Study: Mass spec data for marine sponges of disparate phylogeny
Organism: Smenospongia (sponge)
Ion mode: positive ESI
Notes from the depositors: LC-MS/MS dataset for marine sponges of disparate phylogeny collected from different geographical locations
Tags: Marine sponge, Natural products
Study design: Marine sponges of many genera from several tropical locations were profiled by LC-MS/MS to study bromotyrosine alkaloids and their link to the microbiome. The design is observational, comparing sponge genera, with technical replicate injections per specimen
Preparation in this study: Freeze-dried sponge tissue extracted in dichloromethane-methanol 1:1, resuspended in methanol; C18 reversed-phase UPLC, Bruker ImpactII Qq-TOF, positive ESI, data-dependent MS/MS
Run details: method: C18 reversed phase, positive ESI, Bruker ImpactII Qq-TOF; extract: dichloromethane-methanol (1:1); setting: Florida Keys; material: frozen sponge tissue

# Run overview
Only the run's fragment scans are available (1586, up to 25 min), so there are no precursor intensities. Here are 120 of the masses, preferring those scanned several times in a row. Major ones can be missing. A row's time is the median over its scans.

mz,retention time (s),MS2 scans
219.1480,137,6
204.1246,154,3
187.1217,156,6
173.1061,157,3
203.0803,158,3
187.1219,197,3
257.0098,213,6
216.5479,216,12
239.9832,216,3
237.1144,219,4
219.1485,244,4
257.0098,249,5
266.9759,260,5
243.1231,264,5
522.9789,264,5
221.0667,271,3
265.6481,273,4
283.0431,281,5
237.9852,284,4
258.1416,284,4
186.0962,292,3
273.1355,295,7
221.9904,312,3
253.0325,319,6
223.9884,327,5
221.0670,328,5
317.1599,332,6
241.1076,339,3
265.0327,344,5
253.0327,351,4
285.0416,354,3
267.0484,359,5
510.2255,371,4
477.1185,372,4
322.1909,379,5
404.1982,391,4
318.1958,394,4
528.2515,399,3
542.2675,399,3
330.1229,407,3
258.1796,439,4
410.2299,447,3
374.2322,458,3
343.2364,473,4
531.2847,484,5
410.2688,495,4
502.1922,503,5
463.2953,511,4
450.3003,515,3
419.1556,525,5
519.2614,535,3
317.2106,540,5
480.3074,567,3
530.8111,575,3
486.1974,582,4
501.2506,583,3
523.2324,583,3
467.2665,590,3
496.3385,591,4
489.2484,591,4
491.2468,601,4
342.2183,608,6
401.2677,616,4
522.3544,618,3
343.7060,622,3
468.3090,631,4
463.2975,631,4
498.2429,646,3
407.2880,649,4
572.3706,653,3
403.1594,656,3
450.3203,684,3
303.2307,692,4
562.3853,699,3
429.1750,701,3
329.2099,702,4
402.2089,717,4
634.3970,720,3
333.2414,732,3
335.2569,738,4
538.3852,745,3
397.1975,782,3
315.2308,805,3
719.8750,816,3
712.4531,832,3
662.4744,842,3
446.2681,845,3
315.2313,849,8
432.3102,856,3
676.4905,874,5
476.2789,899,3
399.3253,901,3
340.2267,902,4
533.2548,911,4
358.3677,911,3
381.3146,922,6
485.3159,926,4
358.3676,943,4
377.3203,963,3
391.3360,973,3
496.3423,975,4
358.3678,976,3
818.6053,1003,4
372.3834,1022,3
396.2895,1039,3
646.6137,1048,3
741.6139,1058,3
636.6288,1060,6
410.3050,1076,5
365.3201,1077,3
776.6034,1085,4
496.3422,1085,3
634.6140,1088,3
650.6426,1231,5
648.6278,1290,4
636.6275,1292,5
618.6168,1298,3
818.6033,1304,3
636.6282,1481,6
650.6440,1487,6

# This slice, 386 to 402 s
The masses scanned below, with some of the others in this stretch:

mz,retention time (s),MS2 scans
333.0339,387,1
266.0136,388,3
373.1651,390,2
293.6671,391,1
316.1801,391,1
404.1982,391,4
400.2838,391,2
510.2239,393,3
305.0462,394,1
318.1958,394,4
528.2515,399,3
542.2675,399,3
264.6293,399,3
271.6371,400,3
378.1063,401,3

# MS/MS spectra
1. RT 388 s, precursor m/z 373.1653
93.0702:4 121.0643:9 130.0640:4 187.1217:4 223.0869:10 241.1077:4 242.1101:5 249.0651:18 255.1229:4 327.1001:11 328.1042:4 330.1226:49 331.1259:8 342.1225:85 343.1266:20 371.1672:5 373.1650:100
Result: C22H21N4O2+; most likely C22H20N4O2 as [M+H]+. No structure assigned.

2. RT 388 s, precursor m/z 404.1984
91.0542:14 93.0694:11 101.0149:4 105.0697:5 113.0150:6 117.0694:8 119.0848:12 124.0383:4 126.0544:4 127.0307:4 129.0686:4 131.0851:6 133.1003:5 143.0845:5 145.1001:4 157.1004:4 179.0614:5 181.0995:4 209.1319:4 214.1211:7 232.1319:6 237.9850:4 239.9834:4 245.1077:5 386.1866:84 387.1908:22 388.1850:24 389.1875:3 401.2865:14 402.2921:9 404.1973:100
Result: Losses from the precursor: H2O to 386.1866. C23H31ClNO3+; most likely C23H30ClNO3 as [M+H]+. No structure assigned.

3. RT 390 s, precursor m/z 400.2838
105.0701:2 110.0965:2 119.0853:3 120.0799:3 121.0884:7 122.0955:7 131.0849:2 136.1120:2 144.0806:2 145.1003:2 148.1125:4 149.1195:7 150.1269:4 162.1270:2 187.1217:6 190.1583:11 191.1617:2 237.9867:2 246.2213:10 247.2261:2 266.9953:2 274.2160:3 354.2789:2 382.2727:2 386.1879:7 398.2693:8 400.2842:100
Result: C25H38NO3+; most likely C25H37NO3 as [M+H]+. No structure assigned.

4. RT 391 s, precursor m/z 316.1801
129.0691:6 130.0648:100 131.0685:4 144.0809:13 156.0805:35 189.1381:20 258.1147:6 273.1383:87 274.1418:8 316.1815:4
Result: C21H22N3+; most likely C21H21N3 as [M+H]+. No structure assigned.
Structure candidates for C21H21N3 [M+H]+, most likely first: Cc1ccc2c(c1)c1c(n2C#Cc2ccc(C)nc2)CCN(C)C1 (9%); Cc1ccc2c(c1)c1c(n2C#Cc2cccc(C)n2)CCN(C)C1 (4%); none of these (87%)

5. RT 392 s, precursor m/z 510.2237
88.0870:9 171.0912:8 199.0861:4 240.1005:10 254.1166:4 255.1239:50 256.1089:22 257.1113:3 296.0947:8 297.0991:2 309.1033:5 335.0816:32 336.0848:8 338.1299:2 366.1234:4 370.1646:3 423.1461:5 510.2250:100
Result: Fragments with one fitting formula: 171.0912 C11H11N2+, 88.0870 C3H10N3+. Formula: undetermined. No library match.

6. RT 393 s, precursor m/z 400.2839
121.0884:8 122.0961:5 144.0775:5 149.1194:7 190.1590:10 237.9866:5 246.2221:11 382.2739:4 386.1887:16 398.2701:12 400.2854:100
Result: Losses from the precursor: H2O to 382.2739. C25H38NO3+; most likely C25H37NO3 as [M+H]+. No structure assigned.

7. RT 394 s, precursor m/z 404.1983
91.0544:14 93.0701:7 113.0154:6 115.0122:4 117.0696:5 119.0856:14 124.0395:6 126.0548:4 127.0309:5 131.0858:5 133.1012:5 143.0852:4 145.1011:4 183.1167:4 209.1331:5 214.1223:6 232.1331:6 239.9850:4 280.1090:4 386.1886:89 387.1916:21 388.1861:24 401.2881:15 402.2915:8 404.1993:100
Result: Losses from the precursor: H2O to 386.1886. Assigned product ions: 386.1886 C23H29ClNO2+, 119.0856 C9H11+, 91.0544 C7H7+. C23H31ClNO3+; most likely C23H30ClNO3 as [M+H]+. No structure assigned.

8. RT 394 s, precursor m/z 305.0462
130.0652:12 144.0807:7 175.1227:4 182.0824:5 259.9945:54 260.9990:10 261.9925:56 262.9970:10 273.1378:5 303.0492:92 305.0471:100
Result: Formula: undetermined. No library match.

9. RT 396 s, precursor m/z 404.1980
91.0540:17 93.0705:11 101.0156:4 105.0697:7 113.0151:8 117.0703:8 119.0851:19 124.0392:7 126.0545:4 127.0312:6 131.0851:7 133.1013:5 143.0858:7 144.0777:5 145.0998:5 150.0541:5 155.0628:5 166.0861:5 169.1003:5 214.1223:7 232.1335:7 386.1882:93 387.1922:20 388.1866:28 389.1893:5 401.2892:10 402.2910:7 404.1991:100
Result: Losses from the precursor: H2O to 386.1882. C23H31ClNO3+; most likely C23H30ClNO3 as [M+H]+. No structure assigned.

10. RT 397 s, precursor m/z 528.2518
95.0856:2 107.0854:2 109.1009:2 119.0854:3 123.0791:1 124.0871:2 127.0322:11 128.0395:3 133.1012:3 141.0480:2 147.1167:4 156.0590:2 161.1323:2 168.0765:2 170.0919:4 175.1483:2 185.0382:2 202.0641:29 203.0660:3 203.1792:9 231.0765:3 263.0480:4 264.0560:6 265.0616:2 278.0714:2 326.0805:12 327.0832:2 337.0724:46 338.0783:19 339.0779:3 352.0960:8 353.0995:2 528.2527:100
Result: Fragments with one fitting formula: 147.1167 C11H15+, 133.1012 C10H13+, 119.0854 C9H11+. Formula: undetermined. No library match.

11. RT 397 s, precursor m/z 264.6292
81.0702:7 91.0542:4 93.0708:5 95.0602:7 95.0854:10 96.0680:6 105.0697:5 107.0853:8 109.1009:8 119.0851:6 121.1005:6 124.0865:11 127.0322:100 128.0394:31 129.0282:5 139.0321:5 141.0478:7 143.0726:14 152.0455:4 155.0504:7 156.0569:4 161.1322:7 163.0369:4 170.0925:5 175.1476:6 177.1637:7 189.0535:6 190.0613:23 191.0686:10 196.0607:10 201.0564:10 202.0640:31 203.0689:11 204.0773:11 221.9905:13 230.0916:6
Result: Formula: undetermined. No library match.

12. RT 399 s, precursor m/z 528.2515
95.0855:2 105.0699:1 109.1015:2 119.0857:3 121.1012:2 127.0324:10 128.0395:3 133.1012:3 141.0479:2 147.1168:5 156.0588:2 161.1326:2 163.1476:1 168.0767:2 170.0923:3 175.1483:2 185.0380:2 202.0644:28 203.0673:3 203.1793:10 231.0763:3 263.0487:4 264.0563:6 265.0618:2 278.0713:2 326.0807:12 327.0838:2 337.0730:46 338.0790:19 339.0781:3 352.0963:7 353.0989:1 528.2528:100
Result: Fragments with one fitting formula: 147.1168 C11H15+, 133.1012 C10H13+, 119.0857 C9H11+. Formula candidates: C28H38N3O5S+ 0.08. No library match.

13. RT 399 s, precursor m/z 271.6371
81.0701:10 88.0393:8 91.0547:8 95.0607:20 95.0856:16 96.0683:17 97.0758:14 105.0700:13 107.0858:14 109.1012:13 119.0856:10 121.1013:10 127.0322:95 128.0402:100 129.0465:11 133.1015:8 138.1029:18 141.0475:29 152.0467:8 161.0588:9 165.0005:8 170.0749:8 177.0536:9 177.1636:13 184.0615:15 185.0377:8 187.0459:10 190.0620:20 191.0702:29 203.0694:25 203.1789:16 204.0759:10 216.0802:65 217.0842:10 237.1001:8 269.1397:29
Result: Formula: undetermined. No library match.

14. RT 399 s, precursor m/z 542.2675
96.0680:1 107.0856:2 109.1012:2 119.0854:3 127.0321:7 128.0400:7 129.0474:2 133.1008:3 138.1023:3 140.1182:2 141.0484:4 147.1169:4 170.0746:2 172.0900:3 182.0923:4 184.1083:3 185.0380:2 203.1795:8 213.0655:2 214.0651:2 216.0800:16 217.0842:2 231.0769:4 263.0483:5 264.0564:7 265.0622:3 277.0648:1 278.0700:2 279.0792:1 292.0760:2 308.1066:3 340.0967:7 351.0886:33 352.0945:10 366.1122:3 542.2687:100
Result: Fragments with one fitting formula: 147.1169 C11H15+, 133.1008 C10H13+, 119.0854 C9H11+, 109.1012 C8H13+. Formula: undetermined. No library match.

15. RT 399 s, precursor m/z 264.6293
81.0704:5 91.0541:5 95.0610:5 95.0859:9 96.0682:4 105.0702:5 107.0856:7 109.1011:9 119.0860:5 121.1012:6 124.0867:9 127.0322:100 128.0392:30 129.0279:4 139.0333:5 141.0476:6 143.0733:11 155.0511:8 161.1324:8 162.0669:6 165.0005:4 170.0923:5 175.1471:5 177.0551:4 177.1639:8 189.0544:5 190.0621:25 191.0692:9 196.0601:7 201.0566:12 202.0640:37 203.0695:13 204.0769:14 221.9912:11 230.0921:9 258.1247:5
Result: Formula: undetermined. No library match.

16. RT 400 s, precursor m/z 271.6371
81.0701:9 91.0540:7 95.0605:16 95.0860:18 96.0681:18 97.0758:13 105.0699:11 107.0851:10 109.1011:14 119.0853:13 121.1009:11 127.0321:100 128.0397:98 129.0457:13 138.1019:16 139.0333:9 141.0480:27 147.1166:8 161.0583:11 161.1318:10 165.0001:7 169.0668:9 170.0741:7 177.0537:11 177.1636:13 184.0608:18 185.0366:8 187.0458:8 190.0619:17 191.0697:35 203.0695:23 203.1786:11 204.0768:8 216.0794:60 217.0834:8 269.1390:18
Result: Formula: undetermined. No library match.

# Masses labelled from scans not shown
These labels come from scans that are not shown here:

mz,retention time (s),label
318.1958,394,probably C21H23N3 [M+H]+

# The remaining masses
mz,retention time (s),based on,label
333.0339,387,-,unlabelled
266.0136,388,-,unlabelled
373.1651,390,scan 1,probably C22H20N4O2 [M+H]+
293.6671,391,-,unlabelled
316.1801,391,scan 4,probably C21H21N3 [M+H]+
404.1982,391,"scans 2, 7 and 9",probably C23H30ClNO3 [M+H]+
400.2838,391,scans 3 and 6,probably C25H37NO3 [M+H]+
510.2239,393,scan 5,unlabelled
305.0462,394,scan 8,unlabelled
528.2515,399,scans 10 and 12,unlabelled
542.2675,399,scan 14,unlabelled
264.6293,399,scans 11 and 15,unlabelled
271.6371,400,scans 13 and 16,unlabelled
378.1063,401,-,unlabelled